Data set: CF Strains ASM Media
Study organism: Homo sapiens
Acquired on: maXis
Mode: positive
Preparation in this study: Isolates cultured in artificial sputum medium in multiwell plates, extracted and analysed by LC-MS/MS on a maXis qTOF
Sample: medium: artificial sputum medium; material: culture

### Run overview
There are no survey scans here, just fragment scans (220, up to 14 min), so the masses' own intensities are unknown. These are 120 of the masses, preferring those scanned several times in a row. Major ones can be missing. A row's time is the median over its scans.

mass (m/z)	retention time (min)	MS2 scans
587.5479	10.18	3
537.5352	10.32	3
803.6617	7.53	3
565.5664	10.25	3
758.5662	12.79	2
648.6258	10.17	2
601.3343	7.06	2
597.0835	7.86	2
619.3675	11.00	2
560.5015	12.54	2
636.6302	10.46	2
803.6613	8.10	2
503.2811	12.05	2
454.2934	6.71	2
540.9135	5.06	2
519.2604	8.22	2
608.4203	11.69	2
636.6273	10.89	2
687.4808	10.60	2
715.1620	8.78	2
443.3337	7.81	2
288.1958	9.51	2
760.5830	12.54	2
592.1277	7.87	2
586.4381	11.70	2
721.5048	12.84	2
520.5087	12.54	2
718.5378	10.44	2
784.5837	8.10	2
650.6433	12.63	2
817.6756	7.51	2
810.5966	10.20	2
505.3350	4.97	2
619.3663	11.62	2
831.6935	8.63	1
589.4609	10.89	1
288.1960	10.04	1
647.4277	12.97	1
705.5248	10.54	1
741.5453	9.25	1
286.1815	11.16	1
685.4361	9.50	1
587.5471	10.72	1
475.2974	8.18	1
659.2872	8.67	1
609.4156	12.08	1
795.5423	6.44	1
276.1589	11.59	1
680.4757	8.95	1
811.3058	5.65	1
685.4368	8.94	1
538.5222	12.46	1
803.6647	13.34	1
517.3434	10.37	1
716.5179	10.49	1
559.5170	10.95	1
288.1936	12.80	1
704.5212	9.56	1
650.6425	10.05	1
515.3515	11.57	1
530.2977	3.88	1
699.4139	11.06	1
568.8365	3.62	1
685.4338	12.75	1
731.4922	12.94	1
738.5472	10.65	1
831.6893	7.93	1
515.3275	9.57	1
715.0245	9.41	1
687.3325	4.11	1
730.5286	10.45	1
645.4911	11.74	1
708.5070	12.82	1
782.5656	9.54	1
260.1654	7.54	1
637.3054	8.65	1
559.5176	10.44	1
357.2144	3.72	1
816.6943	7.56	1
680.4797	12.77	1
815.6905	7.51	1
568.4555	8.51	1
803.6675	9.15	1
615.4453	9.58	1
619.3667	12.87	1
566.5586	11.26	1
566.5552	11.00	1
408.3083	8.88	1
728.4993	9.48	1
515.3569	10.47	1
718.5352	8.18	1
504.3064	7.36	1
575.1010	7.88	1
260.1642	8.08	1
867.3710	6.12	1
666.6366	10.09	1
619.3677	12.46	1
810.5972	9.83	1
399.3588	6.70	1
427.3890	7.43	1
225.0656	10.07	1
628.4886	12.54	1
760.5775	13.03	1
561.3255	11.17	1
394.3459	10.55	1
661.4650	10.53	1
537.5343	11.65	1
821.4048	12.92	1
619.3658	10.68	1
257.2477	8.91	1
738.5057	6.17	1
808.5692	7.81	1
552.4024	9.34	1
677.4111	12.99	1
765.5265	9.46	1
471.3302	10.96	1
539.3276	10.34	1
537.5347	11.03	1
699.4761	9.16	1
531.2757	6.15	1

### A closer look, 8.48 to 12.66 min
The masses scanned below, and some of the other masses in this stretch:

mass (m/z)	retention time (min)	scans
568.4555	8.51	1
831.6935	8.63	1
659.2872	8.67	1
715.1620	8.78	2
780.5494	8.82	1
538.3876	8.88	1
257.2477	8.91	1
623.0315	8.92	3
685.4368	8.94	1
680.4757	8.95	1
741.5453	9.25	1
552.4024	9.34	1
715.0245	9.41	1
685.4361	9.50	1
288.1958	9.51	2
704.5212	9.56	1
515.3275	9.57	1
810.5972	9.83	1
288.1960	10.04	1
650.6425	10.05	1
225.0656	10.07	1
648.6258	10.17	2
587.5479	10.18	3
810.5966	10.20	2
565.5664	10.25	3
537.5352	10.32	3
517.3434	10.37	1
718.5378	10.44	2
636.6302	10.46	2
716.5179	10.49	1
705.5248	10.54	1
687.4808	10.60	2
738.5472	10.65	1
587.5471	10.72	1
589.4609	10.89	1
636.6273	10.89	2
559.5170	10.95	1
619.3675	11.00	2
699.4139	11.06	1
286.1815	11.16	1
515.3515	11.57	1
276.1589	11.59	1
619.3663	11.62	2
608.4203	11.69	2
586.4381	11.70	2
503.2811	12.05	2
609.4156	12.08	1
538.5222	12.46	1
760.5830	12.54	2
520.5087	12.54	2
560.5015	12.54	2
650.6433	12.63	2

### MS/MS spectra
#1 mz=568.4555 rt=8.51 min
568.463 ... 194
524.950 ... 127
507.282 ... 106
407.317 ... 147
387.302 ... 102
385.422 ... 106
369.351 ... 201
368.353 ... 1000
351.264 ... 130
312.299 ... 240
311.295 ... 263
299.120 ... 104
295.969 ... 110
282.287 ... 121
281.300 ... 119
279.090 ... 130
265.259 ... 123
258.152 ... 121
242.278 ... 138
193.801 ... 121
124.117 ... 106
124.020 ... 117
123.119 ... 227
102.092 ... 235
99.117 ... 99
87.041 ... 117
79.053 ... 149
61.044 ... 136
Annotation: Best ion formula, uncertain: C33H62NO6+. This scan alone may not settle the call.

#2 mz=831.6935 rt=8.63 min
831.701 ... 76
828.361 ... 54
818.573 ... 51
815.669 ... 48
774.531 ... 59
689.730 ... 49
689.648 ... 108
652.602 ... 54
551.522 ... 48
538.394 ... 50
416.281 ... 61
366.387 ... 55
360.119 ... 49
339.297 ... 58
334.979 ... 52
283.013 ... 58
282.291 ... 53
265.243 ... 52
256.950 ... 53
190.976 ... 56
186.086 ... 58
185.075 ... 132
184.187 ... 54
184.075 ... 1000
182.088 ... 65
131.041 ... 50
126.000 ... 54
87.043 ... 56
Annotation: Best ion formula, uncertain: C47H96N2O7P+.

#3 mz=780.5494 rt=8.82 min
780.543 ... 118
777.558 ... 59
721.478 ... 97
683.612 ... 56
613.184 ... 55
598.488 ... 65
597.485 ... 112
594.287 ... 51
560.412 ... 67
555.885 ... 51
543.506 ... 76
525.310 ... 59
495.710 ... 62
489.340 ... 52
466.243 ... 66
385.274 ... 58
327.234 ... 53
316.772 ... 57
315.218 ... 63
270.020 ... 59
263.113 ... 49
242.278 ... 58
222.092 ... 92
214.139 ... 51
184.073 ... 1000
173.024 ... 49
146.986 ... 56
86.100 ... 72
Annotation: Likely the lipid PC 36:5 (C44H78NO8P, [M+H]+).

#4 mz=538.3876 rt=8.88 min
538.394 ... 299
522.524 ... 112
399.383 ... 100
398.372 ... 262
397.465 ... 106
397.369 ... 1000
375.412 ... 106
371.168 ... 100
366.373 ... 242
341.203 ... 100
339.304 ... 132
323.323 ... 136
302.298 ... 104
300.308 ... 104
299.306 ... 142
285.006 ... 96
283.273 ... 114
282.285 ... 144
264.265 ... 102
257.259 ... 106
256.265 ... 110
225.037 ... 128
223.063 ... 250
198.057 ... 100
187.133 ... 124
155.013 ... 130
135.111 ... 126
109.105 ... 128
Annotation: [M+H]+ of LPE 22:0, C27H56NO7P (rule-based lipid annotation).

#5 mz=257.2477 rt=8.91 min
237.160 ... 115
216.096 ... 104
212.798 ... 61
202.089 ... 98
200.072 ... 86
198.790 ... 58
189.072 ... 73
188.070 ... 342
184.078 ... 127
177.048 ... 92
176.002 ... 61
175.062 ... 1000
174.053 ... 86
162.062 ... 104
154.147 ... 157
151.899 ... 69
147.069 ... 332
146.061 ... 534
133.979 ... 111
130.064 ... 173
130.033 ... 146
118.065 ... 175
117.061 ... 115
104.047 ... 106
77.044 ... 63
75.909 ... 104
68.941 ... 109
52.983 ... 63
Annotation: Best ion formula, uncertain: C16H33O2+. Some main peaks are unassigned, so the spectrum may be mixed.

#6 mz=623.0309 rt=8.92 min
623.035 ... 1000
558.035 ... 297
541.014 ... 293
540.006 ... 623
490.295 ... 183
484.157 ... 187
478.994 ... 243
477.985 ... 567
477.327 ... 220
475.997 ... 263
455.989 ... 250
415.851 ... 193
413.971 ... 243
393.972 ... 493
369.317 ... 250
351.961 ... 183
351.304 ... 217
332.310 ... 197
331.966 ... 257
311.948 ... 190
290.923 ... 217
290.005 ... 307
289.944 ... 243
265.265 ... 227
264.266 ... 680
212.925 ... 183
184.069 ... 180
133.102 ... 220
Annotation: Small ions: 133.102 C10H13+. No confident formula. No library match.

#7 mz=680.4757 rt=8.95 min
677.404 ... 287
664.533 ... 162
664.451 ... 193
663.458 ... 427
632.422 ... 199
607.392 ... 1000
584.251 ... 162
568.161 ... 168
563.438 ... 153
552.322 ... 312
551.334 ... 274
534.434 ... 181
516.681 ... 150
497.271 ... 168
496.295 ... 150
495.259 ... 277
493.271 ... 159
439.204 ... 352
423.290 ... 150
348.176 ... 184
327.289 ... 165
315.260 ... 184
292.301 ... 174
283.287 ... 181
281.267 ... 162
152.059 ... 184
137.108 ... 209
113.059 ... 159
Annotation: Best ion formula, uncertain: C42H67NO4P+. This scan alone may not settle the call.

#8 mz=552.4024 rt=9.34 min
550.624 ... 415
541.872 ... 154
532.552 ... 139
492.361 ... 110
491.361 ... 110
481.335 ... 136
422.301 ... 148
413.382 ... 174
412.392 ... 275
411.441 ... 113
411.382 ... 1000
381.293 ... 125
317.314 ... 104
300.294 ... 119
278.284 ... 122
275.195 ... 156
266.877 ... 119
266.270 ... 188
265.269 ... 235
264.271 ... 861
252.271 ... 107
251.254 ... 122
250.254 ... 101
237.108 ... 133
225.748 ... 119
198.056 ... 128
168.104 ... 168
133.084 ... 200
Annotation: Fragments are those of a lysophosphatidylethanolamine. Mass fits LPE 23:0, C28H58NO7P, as [M+H]+.

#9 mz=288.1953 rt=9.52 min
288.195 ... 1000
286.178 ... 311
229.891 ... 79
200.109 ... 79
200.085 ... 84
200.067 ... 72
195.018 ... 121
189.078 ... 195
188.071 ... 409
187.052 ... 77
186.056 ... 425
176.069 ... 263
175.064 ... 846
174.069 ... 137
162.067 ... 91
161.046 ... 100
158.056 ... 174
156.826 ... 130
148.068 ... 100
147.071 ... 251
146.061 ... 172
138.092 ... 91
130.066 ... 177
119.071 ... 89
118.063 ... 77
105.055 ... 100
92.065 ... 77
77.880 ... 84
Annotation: Ion formula C18H26NO2+; adduct and structure open. Class: Quinolines and derivatives.

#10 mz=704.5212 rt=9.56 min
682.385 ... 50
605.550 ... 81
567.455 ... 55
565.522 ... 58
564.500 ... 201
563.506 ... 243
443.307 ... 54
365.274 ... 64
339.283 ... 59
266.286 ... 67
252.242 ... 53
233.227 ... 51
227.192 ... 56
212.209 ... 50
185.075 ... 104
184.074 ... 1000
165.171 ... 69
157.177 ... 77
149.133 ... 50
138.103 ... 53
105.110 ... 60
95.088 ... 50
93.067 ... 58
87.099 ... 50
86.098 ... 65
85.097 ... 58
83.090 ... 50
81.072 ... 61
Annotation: Ion formula C38H75NO8P+; adduct and structure open. Class: Glycerophospholipids.

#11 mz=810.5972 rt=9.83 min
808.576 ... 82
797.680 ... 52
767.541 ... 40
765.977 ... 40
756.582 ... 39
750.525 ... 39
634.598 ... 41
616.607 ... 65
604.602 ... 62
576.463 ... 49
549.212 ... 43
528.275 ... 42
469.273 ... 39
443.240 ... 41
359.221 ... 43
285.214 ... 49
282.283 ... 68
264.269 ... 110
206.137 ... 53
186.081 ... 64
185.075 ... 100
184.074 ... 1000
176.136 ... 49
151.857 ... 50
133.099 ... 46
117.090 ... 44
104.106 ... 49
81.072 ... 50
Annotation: phosphatidylcholine; PC 38:4; C46H84NO8P; [M+H]+. Only the total of carbons and double bonds is known.

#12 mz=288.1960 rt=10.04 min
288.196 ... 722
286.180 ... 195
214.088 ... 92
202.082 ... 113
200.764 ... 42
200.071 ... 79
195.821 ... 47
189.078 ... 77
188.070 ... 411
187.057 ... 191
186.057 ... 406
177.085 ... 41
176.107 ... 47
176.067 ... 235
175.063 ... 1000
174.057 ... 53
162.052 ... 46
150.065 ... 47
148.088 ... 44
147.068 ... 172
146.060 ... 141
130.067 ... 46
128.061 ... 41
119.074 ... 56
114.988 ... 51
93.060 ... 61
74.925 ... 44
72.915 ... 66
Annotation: Ion formula C18H26NO2+; adduct and structure open. Class: Quinolines and derivatives.

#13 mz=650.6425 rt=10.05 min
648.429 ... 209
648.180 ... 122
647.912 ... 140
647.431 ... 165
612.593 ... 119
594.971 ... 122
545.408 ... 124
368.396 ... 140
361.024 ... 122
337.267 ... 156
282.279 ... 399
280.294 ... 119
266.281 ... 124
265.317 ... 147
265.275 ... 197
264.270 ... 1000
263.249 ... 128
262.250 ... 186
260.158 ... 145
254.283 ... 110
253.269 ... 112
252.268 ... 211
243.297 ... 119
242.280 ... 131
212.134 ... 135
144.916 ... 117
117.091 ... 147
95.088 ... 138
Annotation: [M+H]+ of Cer 18:1;O2/24:0, C42H83NO3 (rule-based lipid annotation).

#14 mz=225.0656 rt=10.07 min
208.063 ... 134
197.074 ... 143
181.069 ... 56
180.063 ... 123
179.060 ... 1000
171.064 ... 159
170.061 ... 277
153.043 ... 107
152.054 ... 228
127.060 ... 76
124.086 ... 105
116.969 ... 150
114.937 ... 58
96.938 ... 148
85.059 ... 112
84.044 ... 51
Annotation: C13H9N2O2+; most likely C13H8N2O2 as [M+H]+. No structure assigned.
Structure candidates for C13H8N2O2 [M+H]+, most likely first: phenazine-1-carboxylic acid, O=C(O)c1cccc2nc3ccccc3nc12: 44%; other: 56%

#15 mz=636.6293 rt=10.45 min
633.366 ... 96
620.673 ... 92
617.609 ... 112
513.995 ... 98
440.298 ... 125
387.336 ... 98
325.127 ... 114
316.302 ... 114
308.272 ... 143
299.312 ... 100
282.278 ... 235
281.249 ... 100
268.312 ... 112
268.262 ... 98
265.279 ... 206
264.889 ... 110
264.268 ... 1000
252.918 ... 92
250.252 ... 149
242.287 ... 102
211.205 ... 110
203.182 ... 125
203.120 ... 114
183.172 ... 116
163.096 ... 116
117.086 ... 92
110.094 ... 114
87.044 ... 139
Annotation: Lipid: Cer 18:1;O2/23:0 (C41H81NO3, [M+H]+).

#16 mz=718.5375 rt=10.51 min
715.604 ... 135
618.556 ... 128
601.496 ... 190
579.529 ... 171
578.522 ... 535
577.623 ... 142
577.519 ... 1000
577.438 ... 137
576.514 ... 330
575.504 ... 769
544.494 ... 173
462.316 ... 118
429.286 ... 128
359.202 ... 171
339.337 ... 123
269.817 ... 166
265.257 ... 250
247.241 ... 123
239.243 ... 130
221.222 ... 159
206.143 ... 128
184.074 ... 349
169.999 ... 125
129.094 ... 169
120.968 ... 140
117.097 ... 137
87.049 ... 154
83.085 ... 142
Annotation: Ion formula C39H77NO8P+; adduct and structure open.

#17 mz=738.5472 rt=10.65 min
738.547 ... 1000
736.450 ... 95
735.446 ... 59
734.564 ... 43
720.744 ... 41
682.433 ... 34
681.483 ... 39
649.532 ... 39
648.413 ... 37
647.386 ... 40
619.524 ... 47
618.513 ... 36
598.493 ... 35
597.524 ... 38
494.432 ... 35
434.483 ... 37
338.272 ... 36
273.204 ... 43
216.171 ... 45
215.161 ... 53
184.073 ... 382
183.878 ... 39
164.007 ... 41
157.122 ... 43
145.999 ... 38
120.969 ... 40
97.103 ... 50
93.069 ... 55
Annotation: Formula only (level 4): ion C42H77NO7P+; adduct uncertain.

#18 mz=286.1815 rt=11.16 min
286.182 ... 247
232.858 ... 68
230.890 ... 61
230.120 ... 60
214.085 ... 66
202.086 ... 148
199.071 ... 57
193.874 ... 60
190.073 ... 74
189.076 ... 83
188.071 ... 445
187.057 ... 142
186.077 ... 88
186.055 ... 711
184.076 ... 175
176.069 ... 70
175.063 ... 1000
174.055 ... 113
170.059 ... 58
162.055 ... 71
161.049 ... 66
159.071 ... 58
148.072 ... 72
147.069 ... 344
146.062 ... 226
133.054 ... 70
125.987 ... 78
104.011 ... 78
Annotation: C18H24NO2+; most likely C18H23NO2 as [M+H]+. No structure assigned. Class: Quinolines and derivatives.

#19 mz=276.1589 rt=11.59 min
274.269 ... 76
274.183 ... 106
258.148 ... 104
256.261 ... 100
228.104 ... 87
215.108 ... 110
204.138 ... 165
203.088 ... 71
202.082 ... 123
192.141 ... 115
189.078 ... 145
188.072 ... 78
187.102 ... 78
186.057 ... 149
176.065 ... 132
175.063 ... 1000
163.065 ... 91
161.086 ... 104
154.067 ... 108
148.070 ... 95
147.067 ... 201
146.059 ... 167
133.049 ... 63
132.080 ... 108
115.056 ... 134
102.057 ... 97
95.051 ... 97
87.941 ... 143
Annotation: C16H22NO3+; most likely C16H21NO3 as [M+H]+. No structure assigned. Class: Quinolines and derivatives.
Structure candidates for C16H21NO3 [M+H]+, most likely first: 3-hydroxy-2-(7-hydroxyheptyl)-1H-quinolin-4-one, OCCCCCCCc1nc2ccccc2c(O)c1O (in silico): 9%; CCCC(O)CCCc1nc2ccccc2c(O)c1O (in silico): 3%; other: 88%

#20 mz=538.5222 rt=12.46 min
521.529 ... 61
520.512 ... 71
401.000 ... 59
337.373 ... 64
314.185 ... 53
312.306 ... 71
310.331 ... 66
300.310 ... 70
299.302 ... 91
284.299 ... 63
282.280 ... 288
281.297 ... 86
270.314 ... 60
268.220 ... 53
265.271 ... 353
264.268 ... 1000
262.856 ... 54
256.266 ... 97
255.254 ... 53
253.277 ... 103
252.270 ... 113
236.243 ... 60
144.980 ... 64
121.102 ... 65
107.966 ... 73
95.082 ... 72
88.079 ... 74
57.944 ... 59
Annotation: Fragments are those of a ceramide. Mass fits Cer 18:1;O2/16:0, C34H67NO3, as [M+H]+. Double-bond positions are not determined.

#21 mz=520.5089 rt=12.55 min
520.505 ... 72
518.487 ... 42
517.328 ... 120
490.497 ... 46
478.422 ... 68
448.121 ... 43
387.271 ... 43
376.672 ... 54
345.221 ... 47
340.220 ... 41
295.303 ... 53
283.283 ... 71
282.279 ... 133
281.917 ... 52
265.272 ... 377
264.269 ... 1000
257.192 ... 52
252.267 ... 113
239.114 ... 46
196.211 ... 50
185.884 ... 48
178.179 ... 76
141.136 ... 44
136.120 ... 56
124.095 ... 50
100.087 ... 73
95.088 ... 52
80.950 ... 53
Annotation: Elutes with scan 20, and together they fit one molecule, C34H67NO3, as [M+H]+ there and [M+H-H2O]+ here. Fragments are those of a ceramide. Mass fits Cer 18:1;O2/16:0, C34H67NO3, as [M+H-H2O]+. Double-bond positions are not determined.

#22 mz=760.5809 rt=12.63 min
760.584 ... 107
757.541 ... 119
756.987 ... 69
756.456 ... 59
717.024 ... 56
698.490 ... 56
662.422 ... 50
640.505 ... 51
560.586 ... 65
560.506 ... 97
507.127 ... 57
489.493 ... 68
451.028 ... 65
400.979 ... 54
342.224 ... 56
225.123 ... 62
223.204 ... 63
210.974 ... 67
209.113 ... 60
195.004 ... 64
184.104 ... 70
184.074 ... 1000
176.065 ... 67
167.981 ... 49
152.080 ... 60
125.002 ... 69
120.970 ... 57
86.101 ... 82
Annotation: [M+H]+ of PC 34:1, C42H82NO8P.

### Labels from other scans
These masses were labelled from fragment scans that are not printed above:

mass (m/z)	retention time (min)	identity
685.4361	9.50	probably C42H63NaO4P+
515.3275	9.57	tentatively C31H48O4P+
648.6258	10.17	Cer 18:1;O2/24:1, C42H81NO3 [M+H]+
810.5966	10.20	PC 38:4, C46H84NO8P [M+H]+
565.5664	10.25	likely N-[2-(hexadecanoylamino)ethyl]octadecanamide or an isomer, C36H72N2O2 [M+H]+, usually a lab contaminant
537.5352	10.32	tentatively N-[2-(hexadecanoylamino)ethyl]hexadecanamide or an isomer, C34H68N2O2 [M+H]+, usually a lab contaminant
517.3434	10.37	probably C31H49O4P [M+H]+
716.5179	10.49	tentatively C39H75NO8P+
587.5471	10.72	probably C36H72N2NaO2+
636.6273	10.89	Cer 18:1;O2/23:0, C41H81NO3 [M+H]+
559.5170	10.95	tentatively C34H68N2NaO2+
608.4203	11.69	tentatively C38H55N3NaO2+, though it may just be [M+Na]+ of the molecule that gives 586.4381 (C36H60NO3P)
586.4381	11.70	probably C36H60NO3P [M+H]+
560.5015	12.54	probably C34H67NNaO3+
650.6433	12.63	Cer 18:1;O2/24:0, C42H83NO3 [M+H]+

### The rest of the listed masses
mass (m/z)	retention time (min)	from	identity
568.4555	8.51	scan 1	tentatively C33H62NO6+
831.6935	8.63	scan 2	tentatively C47H96N2O7P+
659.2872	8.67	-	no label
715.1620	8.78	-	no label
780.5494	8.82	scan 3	likely PC 36:5, C44H78NO8P [M+H]+
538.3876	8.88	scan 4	LPE 22:0, C27H56NO7P [M+H]+
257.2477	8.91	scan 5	tentatively C16H33O2+ (the spectrum may be mixed)
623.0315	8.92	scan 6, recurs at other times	no label (perhaps background, or a peak's tail)
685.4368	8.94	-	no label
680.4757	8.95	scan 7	tentatively C42H67NO4P+
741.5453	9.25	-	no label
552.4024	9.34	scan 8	LPE 23:0, C28H58NO7P [M+H]+
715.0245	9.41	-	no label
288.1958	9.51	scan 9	C18H26NO2+
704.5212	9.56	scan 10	C38H75NO8P+
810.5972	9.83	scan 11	PC 38:4, C46H84NO8P [M+H]+
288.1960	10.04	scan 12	C18H26NO2+
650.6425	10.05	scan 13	Cer 18:1;O2/24:0, C42H83NO3 [M+H]+
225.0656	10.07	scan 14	probably C13H8N2O2 [M+H]+
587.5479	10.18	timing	probably [M+Na]+ of the molecule that gives 565.5664 (likely N-[2-(hexadecanoylamino)ethyl]octadecanamide or an isomer), usually a lab contaminant
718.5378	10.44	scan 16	C39H77NO8P+
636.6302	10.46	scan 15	Cer 18:1;O2/23:0, C41H81NO3 [M+H]+
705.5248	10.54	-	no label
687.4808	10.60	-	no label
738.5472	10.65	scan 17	C42H77NO7P+
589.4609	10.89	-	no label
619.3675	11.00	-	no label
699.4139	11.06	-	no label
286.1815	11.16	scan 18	probably C18H23NO2 [M+H]+
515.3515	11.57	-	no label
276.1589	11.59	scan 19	probably C16H21NO3 [M+H]+
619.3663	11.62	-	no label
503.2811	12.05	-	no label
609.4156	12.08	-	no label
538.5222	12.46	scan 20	Cer 18:1;O2/16:0, C34H67NO3 [M+H]+
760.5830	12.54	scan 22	PC 34:1, C42H82NO8P [M+H]+
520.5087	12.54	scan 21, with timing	probably [M+H-H2O]+ of the molecule that gives 538.5222 (Cer 18:1;O2/16:0)

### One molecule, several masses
- At 10.25 min, 2 masses probably come from one molecule, likely N-[2-(hexadecanoylamino)ethyl]octadecanamide or an isomer (C36H72N2O2), usually a lab contaminant: 565.5664 [M+H]+ and 587.5479 [M+Na]+.
- At 12.46 min, 2 masses probably come from one molecule, Cer 18:1;O2/16:0 (C34H67NO3): 538.5222 [M+H]+ and 520.5087 [M+H-H2O]+.